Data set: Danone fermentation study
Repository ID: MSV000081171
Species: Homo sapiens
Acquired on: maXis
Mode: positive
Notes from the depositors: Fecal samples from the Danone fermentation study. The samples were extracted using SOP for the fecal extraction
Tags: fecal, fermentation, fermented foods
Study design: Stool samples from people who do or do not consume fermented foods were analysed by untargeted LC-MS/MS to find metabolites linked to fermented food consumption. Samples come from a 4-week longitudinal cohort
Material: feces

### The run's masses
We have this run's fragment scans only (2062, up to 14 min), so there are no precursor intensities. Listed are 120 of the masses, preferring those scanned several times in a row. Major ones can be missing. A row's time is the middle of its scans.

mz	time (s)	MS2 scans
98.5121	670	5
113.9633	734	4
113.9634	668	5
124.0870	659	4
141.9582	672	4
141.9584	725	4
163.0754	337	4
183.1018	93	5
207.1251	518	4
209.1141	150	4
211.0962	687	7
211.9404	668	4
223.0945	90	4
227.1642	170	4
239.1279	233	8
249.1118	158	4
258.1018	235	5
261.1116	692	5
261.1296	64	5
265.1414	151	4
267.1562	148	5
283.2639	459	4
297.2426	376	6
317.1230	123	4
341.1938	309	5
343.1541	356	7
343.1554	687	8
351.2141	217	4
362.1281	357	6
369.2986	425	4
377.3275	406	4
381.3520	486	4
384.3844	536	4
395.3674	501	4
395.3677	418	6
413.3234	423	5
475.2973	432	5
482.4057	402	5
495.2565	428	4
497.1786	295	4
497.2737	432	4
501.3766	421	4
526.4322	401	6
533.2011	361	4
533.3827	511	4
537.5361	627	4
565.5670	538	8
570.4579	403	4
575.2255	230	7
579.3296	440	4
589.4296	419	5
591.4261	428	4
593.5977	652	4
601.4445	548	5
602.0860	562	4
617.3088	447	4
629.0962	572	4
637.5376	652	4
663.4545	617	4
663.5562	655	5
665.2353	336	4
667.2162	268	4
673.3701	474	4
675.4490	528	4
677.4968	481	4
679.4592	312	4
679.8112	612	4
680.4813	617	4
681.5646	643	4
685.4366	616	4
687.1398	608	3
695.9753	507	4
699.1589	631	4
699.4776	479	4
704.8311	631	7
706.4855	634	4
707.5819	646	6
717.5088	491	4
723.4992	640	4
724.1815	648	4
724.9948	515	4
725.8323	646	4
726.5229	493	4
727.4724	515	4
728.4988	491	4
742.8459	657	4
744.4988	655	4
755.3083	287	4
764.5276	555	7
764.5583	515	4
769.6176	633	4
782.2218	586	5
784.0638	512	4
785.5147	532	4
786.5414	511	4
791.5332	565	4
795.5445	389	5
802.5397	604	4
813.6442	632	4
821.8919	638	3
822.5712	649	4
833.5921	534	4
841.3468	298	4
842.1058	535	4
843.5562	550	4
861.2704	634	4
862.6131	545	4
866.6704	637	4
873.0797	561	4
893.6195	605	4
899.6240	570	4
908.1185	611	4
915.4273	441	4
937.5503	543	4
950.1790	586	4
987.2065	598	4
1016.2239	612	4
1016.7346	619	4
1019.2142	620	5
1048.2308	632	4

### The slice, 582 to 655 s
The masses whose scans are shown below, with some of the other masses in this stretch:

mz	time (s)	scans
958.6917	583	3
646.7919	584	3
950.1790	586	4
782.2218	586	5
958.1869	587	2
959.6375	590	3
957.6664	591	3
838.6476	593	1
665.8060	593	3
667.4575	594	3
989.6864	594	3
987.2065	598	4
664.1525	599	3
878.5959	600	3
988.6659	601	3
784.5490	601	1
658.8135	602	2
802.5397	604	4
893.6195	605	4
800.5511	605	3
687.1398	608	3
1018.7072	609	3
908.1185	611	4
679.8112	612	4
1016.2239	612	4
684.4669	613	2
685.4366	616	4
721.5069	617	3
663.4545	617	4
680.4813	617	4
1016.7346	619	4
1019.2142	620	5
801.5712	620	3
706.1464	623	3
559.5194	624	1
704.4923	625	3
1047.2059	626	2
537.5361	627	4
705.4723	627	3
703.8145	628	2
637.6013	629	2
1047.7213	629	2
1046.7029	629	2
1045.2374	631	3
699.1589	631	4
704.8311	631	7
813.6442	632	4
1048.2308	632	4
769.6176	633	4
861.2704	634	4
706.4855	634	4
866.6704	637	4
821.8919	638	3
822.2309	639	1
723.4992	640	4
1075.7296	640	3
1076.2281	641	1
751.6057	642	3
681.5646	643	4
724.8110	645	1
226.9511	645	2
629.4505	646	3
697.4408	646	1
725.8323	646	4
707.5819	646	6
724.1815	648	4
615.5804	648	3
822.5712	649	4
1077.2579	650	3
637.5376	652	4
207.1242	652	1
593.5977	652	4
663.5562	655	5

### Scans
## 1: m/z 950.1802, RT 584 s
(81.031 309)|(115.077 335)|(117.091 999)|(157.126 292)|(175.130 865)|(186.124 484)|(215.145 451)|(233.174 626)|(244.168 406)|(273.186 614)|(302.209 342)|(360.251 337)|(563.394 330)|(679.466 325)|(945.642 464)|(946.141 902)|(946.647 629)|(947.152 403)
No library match. No formula scored well. Small ions: 117.091 C6H13O2+.

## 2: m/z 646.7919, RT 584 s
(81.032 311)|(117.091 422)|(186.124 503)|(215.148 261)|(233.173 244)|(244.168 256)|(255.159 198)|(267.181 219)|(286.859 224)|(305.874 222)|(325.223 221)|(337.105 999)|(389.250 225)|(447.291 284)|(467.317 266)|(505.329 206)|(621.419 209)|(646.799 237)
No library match. No formula scored well. Small ions: 117.091 C6H13O2+.

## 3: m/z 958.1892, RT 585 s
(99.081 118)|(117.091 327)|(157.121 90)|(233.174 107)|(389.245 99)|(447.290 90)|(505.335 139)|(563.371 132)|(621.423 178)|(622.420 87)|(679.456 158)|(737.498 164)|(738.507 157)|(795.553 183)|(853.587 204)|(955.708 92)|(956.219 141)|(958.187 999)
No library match. No formula scored well. Small ions: 117.091 C6H13O2+, 99.081 C6H11O+.

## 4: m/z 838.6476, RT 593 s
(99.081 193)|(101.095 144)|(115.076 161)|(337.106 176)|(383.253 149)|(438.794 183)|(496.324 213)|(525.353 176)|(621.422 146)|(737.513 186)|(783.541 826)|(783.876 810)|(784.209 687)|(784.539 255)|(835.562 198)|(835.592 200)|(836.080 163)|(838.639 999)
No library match. No formula scored well. Small ions: 115.076 C6H11O2+, 99.081 C6H11O+.

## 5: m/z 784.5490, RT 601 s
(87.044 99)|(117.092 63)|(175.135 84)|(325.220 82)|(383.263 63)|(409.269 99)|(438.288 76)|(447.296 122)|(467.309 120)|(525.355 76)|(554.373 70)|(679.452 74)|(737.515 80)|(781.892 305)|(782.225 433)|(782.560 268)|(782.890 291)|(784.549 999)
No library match. No formula scored well. Small ions: 87.044 C4H7O2+.

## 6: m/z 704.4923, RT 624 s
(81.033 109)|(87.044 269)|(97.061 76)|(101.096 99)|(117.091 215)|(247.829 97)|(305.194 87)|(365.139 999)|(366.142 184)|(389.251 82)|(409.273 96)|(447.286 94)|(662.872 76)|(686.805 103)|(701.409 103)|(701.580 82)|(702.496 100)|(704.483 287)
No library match. No formula scored well. Small ions: 117.091 C6H13O2+, 101.096 C6H13O+, 87.044 C4H7O2+.

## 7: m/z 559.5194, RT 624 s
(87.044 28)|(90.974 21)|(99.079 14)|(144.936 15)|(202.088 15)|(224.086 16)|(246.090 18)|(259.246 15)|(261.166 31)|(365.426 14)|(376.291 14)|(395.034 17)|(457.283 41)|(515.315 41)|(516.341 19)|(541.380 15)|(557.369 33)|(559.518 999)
The ion is C34H68N2NaO2+. Another ion of the same compound would help confirm this.

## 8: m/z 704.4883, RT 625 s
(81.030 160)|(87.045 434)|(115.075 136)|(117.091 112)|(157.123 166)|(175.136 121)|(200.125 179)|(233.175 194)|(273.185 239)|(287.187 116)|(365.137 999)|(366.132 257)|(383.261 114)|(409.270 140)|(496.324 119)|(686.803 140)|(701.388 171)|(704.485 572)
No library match. No formula scored well. Small ions: 157.123 C9H17O2+, 117.091 C6H13O2+, 87.045 C4H7O2+.

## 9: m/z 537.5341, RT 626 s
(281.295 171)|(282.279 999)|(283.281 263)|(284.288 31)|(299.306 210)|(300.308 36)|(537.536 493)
Tentatively N-[2-(hexadecanoylamino)ethyl]hexadecanamide, CCCCCCCCCCCCCCCC(=O)NCCNC(=O)CCCCCCCCCCCCCCC or a related isomer (C34H68N2O2, [M+H]+). Estimated probability 0.68.
Fragment ions:
281.295 = C18H37N2+
282.279 = C18H36NO+
299.306 = C18H39N2O+
537.536 = C34H69N2O2+ (precursor)

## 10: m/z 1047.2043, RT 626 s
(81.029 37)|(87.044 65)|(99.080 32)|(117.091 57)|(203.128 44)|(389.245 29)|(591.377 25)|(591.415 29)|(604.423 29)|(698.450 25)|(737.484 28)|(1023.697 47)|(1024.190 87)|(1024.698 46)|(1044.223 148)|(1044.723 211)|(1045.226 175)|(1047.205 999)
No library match. No formula scored well. Small ions: 117.091 C6H13O2+, 87.044 C4H7O2+.

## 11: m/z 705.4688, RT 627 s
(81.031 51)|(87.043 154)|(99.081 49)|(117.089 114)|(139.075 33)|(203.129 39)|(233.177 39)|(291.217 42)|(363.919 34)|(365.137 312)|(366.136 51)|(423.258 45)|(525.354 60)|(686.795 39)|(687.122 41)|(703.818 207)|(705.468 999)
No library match. No formula scored well. Small ions: 99.081 C6H11O+, 87.043 C4H7O2+.

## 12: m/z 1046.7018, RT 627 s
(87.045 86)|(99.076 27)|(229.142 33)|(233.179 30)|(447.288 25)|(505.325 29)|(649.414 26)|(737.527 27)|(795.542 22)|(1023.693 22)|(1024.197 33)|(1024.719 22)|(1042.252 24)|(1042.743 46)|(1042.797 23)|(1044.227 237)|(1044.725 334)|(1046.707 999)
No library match. No formula scored well. Small ions: 87.045 C4H7O2+.

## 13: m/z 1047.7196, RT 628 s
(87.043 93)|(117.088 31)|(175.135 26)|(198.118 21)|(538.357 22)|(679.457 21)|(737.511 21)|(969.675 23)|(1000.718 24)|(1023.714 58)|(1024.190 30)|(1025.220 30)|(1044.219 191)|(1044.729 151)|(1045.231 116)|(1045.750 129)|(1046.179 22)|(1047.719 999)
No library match. No formula scored well. Mass differences fit C6H6 to 969.675. Small ions: 87.043 C4H7O2+.

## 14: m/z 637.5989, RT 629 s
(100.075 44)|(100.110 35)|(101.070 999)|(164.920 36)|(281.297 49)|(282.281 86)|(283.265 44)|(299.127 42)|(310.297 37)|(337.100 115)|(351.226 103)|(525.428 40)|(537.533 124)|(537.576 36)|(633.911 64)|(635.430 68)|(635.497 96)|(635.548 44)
Reads as inorganic or metal-containing ion. This scan alone may not settle the call. Estimated probability 0.78.

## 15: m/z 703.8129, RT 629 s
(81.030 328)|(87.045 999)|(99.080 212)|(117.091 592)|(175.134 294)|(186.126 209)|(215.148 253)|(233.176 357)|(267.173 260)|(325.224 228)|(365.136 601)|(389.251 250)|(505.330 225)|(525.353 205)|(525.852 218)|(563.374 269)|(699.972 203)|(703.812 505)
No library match. No formula scored well. Small ions: 117.091 C6H13O2+, 87.045 C4H7O2+.

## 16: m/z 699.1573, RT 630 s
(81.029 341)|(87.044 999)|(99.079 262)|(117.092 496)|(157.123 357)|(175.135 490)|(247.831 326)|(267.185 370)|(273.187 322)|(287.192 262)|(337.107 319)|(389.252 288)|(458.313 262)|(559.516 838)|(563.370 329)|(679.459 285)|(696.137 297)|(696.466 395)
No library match. No formula scored well. Small ions: 157.123 C9H17O2+, 87.044 C4H7O2+.

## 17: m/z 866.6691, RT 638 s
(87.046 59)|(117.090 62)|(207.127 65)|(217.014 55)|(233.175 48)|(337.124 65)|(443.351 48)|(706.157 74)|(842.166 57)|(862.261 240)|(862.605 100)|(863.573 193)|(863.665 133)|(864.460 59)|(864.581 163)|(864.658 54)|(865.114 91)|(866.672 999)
Tentative composition C48H93NNaO10+. Another ion of the same compound would help confirm this.

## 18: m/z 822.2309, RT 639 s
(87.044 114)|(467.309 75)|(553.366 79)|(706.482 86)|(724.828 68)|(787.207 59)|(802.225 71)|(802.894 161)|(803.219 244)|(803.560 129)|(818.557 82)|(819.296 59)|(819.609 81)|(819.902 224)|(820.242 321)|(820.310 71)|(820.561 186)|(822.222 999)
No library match. No formula scored well. Mass differences fit HF to 802.225. Small ions: 87.044 C4H7O2+.

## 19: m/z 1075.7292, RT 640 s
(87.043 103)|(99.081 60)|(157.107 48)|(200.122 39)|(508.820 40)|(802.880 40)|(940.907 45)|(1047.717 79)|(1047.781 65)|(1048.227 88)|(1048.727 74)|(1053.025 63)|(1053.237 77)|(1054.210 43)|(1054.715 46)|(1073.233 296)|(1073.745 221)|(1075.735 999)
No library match. No formula scored well. Small ions: 99.081 C6H11O+, 87.043 C4H7O2+.

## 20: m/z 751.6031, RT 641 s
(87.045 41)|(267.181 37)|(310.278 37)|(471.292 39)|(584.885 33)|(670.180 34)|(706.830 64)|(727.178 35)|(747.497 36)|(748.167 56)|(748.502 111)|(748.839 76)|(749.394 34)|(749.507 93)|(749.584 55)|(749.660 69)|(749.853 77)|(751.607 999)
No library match. No formula scored well. Small ions: 87.045 C4H7O2+.

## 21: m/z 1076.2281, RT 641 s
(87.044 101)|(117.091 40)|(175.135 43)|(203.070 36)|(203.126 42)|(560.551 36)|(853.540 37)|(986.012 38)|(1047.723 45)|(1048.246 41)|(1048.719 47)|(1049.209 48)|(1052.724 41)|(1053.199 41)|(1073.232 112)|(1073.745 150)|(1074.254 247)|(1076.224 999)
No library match. No formula scored well. Small ions: 117.091 C6H13O2+, 87.044 C4H7O2+.

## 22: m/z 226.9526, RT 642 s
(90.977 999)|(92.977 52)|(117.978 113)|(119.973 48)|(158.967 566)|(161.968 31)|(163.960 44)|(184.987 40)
Reads as salt cluster ion. Estimated probability 0.80.

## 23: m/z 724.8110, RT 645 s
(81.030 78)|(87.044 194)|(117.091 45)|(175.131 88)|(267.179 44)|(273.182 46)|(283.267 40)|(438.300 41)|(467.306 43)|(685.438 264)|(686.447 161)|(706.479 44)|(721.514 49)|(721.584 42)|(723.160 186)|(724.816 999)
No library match. No formula scored well. Small ions: 117.091 C6H13O2+, 87.044 C4H7O2+.

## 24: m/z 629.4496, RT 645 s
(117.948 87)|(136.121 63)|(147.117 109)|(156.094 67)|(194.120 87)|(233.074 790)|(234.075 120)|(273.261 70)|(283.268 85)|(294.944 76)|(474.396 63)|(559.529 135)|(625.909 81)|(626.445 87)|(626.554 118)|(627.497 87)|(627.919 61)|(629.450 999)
Tentative composition C37H61N2O6+. This scan alone may not settle the call.

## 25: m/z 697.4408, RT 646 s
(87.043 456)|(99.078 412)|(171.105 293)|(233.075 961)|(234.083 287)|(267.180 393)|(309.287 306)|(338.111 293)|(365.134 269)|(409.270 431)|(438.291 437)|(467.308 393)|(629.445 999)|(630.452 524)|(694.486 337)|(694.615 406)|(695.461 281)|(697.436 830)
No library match. No formula scored well. Small ions: 87.043 C4H7O2+.

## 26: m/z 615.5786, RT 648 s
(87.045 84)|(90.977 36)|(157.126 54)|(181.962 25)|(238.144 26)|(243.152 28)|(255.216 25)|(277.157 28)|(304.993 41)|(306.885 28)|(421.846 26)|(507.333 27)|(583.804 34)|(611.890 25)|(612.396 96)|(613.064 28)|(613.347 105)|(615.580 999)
Tentative composition C38H76N2NaO2+. Another ion of the same compound would help confirm this.

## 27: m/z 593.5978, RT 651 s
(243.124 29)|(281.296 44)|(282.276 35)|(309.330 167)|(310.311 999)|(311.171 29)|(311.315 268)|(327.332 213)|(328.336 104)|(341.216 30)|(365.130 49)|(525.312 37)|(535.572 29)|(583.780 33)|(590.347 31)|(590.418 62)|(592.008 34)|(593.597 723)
Tentatively CCCCCCCCCCCCCCCCCC(=O)NCCNC(=O)CCCCCCCCCCCCCCCCC or a related isomer (C38H76N2O2, [M+H]+). This scan alone may not settle the call. Estimated probability 0.66.
Fragment ions:
281.296 = C18H37N2+
310.311 = C20H40NO+
593.597 = C38H77N2O2+ (precursor)

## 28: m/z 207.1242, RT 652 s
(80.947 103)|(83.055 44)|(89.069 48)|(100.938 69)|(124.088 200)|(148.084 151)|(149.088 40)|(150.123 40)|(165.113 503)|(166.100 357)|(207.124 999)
The ion is C10H15N4O+. This scan alone may not settle the call. Estimated probability 0.98.
Fragment ions:
165.113 = C8H13N4+ (C2H2O lost)
207.124 = C10H15N4O+ (precursor)

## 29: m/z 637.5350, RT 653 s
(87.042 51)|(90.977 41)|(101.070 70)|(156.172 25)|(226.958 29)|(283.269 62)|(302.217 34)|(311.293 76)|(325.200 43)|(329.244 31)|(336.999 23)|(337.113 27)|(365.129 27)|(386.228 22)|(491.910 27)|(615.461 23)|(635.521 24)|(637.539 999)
Reads as inorganic or metal-containing ion. This scan alone may not settle the call. Estimated probability 0.75.

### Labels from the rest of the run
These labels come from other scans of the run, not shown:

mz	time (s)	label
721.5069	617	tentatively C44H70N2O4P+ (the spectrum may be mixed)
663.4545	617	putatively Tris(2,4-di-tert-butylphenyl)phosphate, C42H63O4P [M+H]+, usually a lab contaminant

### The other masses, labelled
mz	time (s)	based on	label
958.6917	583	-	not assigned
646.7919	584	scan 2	not assigned
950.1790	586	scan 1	not assigned
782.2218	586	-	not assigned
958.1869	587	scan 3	not assigned
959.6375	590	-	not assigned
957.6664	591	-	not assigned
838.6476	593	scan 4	not assigned
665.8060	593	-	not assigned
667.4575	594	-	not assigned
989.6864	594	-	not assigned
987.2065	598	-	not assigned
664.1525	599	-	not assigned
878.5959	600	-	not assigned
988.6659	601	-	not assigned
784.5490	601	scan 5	not assigned
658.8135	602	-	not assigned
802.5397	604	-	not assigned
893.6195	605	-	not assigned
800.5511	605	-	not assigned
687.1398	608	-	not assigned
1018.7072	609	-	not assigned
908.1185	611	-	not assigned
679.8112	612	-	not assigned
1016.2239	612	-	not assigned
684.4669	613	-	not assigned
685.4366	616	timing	probably [M+Na]+ of the molecule that gives 663.4545 (putatively Tris(2,4-di-tert-butylphenyl)phosphate), usually a lab contaminant
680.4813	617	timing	probably [M+NH4]+ of the molecule that gives 663.4545 (putatively Tris(2,4-di-tert-butylphenyl)phosphate), usually a lab contaminant
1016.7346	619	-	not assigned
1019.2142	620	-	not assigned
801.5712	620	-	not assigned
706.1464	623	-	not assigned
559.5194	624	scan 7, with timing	probably [M+Na]+ of the molecule that gives 537.5361 (tentatively N-[2-(hexadecanoylamino)ethyl]hexadecanamide or an isomer), usually a lab contaminant
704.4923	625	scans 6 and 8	not assigned
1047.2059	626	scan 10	not assigned
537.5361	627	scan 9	tentatively N-[2-(hexadecanoylamino)ethyl]hexadecanamide or an isomer, C34H68N2O2 [M+H]+, usually a lab contaminant
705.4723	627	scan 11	not assigned
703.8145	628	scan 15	not assigned
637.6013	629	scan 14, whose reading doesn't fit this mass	not assigned
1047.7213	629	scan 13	not assigned
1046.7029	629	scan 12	not assigned
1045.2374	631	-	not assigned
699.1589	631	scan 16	not assigned
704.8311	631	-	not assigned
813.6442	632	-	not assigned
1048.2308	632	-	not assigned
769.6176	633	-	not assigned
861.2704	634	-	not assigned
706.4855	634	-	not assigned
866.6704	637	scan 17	tentatively C48H93NNaO10+
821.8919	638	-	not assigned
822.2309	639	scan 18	not assigned
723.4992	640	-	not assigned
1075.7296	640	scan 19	not assigned
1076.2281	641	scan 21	not assigned
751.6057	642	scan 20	not assigned
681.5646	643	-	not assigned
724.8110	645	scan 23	not assigned
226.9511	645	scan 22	probably a salt cluster ion
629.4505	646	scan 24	tentatively C37H61N2O6+
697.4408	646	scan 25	not assigned
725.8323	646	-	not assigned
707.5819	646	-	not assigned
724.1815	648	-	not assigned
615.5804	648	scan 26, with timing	probably [M+Na]+ of the molecule that gives 593.5977 (C38H76N2O2), usually a lab contaminant
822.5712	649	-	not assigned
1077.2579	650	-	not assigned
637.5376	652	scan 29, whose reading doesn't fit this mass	not assigned
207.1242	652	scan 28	probably C10H15N4O+
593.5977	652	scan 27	tentatively CCCCCCCCCCCCCCCCCC(=O)NCCNC(=O)CCCCCCCCCCCCCCCCC or an isomer, C38H76N2O2 [M+H]+, usually a lab contaminant
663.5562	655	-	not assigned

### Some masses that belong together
- At 617 s, 3 masses probably come from one molecule, putatively Tris(2,4-di-tert-butylphenyl)phosphate (C42H63O4P), usually a lab contaminant: 663.4545 [M+H]+, 685.4366 [M+Na]+ and 680.4813 [M+NH4]+.
- At 627 s, 2 masses probably come from one molecule, tentatively N-[2-(hexadecanoylamino)ethyl]hexadecanamide or an isomer (C34H68N2O2), usually a lab contaminant: 537.5361 [M+H]+ and 559.5194 [M+Na]+.
- At 652 s, 2 masses probably come from one molecule, tentatively CCCCCCCCCCCCCCCCCC(=O)NCCNC(=O)CCCCCCCCCCCCCCCCC or an isomer (C38H76N2O2), usually a lab contaminant: 593.5977 [M+H]+ and 615.5804 [M+Na]+.